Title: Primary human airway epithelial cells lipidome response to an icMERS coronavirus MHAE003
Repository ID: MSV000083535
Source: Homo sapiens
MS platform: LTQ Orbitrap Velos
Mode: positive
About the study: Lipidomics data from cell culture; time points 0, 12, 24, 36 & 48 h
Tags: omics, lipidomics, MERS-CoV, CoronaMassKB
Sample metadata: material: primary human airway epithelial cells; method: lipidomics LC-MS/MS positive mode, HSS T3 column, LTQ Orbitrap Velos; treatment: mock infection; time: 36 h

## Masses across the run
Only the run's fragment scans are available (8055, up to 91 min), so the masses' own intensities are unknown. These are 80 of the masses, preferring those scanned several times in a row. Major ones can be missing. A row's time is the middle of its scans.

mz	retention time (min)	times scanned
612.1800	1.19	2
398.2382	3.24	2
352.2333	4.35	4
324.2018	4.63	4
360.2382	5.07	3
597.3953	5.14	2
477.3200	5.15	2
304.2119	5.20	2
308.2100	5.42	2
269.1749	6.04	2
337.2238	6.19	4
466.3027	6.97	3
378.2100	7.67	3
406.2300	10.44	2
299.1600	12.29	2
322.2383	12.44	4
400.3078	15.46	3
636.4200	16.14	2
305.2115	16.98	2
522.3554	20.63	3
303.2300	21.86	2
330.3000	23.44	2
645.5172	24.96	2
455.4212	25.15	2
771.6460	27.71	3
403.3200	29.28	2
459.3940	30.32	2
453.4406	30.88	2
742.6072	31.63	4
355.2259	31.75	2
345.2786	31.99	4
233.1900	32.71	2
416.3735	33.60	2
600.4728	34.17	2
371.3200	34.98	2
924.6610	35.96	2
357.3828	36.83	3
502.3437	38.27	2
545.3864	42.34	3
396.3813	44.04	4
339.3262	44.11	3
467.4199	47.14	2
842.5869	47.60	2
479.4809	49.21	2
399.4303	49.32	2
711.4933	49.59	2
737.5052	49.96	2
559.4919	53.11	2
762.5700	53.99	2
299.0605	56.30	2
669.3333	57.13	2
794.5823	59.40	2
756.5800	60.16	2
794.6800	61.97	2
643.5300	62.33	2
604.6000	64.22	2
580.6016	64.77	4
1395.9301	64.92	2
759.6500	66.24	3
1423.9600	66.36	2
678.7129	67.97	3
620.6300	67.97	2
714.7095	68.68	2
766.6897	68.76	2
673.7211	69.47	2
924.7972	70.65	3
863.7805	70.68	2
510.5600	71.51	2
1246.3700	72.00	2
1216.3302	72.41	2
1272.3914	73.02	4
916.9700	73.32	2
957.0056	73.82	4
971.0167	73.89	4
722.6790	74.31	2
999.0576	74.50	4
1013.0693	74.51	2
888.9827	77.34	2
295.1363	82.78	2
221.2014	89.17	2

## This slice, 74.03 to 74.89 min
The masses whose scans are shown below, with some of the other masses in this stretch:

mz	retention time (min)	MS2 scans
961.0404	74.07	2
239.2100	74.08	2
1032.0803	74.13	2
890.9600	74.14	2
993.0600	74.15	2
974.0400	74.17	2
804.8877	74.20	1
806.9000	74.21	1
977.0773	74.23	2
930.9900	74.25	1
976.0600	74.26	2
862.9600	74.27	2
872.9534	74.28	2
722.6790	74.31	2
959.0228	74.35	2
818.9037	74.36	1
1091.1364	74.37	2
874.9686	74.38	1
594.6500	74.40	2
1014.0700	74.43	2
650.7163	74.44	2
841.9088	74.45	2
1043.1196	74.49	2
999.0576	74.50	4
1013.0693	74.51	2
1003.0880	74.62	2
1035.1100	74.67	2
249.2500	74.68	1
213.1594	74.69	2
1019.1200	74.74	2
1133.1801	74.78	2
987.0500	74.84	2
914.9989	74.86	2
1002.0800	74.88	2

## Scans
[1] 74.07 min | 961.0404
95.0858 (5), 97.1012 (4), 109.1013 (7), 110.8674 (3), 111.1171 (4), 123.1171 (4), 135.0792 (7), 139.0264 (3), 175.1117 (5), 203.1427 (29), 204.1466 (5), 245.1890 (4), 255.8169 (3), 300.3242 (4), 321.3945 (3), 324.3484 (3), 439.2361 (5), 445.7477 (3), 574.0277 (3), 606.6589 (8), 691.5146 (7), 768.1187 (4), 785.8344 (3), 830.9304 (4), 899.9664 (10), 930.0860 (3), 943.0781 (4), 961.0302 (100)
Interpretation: Fragments with one fitting formula: 123.1171 C9H15+, 111.1171 C8H15+, 109.1013 C8H13+, 97.1012 C7H13+, 95.0858 C7H11+. No confident formula. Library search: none.

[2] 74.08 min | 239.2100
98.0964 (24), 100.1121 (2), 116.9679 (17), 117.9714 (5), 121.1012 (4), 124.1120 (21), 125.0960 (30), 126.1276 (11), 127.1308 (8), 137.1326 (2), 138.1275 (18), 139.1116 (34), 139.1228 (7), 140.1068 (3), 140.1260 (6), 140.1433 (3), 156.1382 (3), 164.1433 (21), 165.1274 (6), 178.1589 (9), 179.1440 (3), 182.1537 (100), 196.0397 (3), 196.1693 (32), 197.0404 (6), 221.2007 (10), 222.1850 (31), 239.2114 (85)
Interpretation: C14H27N2O+; most likely C14H26N2O as [M+H]+. No structure assigned. Estimated probability 0.71.
Annotated peaks:
  239.2114: C14H27N2O+ precursor
  222.1850: C14H24NO+ loss of NH3
  221.2007: C14H25N2+ loss of H2O
  196.1693: C12H22NO+ loss of C2H5N
  182.1537: C11H20NO+ loss of C3H7N
  178.1589: C12H20N+ loss of C2H7NO
  165.1274: C11H17O+ loss of C3H10N2
  164.1433: C11H18N+ loss of C3H9NO
  139.1228: C8H15N2+
  139.1116: C9H15O+
  138.1275: C9H16N+
  126.1276: C8H16N+
  125.0960: C8H13O+
  124.1120: C8H14N+
  98.0964: C6H12N+

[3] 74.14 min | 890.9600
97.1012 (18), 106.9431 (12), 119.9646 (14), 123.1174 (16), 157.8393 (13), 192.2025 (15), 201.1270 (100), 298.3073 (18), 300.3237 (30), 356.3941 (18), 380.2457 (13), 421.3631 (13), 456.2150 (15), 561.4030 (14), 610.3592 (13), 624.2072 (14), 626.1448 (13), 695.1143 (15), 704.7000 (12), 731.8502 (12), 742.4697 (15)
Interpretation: Best ion formula, uncertain: C60H124NO2+.

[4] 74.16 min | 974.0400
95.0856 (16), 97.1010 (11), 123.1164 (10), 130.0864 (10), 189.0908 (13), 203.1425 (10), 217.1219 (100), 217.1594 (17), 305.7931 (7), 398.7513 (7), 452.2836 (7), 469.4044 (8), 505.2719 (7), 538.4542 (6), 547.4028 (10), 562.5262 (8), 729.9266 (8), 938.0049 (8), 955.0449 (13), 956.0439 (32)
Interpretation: Fragments with one fitting formula: 123.1164 C9H15+, 97.1010 C7H13+, 95.0856 C7H11+. No confident formula. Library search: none.

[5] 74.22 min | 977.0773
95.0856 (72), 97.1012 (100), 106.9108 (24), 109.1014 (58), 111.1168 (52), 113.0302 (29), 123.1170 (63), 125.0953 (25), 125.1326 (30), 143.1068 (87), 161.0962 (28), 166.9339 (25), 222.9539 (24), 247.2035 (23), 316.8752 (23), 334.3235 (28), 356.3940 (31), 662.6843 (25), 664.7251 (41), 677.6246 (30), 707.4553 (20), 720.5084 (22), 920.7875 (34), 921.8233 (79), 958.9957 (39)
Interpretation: Fragments with one fitting formula: 125.1326 C9H17+, 123.1170 C9H15+, 111.1168 C8H15+, 109.1014 C8H13+, 97.1012 C7H13+, 95.0856 C7H11+. No confident formula. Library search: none.

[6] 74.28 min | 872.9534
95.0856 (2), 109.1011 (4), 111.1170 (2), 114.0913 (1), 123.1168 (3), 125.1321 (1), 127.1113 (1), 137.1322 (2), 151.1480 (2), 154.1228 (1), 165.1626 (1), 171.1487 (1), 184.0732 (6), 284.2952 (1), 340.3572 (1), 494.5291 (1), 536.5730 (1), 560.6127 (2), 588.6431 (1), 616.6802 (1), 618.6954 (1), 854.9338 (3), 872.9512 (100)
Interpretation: Fragments with one fitting formula: 151.1480 C11H19+, 137.1322 C10H17+, 125.1321 C9H17+, 123.1168 C9H15+, 111.1170 C8H15+, 109.1011 C8H13+, 95.0856 C7H11+. No confident formula. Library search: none.

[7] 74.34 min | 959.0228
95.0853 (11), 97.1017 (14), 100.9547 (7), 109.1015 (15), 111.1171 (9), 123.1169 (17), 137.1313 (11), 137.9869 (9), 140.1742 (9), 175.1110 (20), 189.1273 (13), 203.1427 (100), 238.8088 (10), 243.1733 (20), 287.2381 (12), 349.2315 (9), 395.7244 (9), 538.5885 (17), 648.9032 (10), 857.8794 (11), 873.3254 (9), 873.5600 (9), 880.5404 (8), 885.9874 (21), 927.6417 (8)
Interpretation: Fragments with one fitting formula: 123.1169 C9H15+, 111.1171 C8H15+, 109.1015 C8H13+, 97.1017 C7H13+, 95.0853 C7H11+. No confident formula. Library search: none.

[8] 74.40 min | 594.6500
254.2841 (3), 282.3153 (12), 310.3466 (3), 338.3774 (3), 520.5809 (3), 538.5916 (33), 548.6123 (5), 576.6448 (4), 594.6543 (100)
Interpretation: Best ion formula, uncertain: C40H84NO+. Estimated probability 0.85.
Annotated peaks:
  594.6543: C40H84NO+ precursor
  576.6448: C40H82N+ loss of H2O
  548.6123: C38H78N+ loss of C2H6O
  538.5916: C36H76NO+ loss of C4H8
  520.5809: C36H74N+ loss of C4H10O
  338.3774: C23H48N+
  310.3466: C21H44N+
  282.3153: C19H40N+
  254.2841: C17H36N+
Chance of each structure for C40H83NO [M+H]+:
  CCCCCCCCCCCCCCCCCC[N+]([O-])(CCCCCCCCCCCCCCCCCC)C(C)(C)C (in silico), p=0.05
  N-butyl-N-octadecyloctadecan-1-amine oxide, CCCCCCCCCCCCCCCCCC[N+]([O-])(CCCC)CCCCCCCCCCCCCCCCCC, p=0.05
  something else, p=0.90

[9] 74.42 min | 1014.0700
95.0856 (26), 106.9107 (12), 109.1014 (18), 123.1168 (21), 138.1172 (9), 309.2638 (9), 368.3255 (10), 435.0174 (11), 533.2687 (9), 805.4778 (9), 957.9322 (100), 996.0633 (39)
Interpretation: Precursor loses H2O to 996.0633. Fragments with one fitting formula: 123.1168 C9H15+, 109.1014 C8H13+, 95.0856 C7H11+. No confident formula. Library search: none.

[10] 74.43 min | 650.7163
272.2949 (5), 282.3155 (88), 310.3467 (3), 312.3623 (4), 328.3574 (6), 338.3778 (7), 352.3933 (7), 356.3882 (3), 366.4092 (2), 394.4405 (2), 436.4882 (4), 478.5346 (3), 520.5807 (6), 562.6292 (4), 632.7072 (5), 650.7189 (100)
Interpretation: C44H92NO+; most likely C44H91NO as [M+H]+. No structure assigned. Estimated probability 0.83.
Annotated peaks:
  650.7189: C44H92NO+ precursor
  632.7072: C44H90N+ loss of H2O
  562.6292: C39H80N+ loss of C5H12O
  520.5807: C36H74N+
  436.4882: C30H62N+
  352.3933: C24H50N+
  338.3778: C23H48N+
  328.3574: C21H46NO+
  312.3623: C21H46N+
  282.3155: C19H40N+
  272.2949: C17H38NO+

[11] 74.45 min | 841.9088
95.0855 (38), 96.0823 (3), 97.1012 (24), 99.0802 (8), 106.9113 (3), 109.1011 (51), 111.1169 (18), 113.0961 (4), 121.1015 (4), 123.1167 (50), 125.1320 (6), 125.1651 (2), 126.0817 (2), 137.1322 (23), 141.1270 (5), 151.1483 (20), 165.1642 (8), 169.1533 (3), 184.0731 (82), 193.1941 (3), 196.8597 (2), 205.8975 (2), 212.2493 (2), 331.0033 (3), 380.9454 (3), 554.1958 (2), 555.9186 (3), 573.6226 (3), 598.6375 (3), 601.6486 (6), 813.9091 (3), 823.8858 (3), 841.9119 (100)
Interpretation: Fragments with one fitting formula: 165.1642 C12H21+, 151.1483 C11H19+, 137.1322 C10H17+, 125.1320 C9H17+, 123.1167 C9H15+, 111.1169 C8H15+, 109.1011 C8H13+, 97.1012 C7H13+, 95.0855 C7H11+. No confident formula. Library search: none.

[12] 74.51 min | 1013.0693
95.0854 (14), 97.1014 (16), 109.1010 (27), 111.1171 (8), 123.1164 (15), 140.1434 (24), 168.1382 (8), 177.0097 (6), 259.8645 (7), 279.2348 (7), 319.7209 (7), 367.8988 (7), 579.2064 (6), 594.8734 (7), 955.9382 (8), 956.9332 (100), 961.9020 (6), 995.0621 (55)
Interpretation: Precursor loses H2O to 995.0621. Fragments with one fitting formula: 140.1434 C9H18N+, 123.1164 C9H15+, 111.1171 C8H15+, 109.1010 C8H13+, 97.1014 C7H13+, 95.0854 C7H11+. No confident formula. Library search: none.

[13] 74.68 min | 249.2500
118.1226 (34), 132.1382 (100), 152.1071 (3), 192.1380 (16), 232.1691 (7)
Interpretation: No confident formula. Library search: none.

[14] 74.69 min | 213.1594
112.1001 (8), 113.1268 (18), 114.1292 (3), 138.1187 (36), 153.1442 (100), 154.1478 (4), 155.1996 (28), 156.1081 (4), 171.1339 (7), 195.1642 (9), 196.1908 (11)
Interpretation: The ion is C11H21N2O2+. This scan alone may not settle the call. Some main peaks are unassigned, so the spectrum may be mixed.

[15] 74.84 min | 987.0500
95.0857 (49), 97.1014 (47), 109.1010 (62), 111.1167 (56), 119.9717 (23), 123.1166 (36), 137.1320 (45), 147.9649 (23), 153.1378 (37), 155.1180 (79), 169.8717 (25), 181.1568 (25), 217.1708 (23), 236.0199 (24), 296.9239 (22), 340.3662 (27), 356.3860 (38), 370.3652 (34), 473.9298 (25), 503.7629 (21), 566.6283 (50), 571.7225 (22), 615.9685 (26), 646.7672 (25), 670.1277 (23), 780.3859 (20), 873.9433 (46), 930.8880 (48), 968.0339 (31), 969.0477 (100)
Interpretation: Fragments with one fitting formula: 137.1320 C10H17+, 123.1166 C9H15+, 111.1167 C8H15+, 109.1010 C8H13+, 97.1014 C7H13+, 95.0857 C7H11+. No confident formula. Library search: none.

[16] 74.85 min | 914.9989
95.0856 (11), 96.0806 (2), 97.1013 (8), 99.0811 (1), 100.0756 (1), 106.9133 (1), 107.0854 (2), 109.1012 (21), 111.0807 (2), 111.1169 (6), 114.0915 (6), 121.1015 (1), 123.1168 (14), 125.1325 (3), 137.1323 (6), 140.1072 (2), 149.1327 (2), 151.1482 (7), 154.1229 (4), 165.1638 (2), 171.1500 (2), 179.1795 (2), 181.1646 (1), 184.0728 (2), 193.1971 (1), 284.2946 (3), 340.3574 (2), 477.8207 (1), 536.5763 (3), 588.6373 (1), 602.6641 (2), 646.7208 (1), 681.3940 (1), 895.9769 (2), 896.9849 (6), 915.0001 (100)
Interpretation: Fragments with one fitting formula: 171.1500 C9H19N2O+, 165.1638 C12H21+, 151.1482 C11H19+, 149.1327 C11H17+, 137.1323 C10H17+, 125.1325 C9H17+, 123.1168 C9H15+, 121.1015 C9H13+, 111.1169 C8H15+, 109.1012 C8H13+, 107.0854 C8H11+, 99.0811 C6H11O+, 97.1013 C7H13+, 96.0806 C6H10N+, 95.0856 C7H11+. No confident formula. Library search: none.

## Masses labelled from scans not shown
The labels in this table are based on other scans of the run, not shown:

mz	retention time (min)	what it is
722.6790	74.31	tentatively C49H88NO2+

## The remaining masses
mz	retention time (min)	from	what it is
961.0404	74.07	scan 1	unknown
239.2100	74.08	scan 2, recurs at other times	probably C14H26N2O [M+H]+ (perhaps background, or a peak's tail)
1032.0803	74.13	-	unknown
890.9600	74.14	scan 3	tentatively C60H124NO2+
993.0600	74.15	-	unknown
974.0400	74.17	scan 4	unknown
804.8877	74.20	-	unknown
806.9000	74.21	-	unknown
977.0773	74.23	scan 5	unknown
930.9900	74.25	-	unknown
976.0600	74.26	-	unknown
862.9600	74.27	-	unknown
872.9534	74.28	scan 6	unknown
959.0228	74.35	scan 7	unknown
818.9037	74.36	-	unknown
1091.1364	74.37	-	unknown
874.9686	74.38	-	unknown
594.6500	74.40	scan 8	tentatively C40H84NO+
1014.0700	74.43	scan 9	unknown
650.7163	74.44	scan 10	probably C44H91NO [M+H]+
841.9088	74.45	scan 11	unknown
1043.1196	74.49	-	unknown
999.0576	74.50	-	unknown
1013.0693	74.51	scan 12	unknown
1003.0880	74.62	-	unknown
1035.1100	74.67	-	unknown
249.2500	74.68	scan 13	unknown
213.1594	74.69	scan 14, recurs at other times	probably C11H21N2O2+ (the spectrum may be mixed) (perhaps background, or a peak's tail)
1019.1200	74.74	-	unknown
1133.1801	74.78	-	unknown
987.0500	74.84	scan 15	unknown
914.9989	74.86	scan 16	unknown
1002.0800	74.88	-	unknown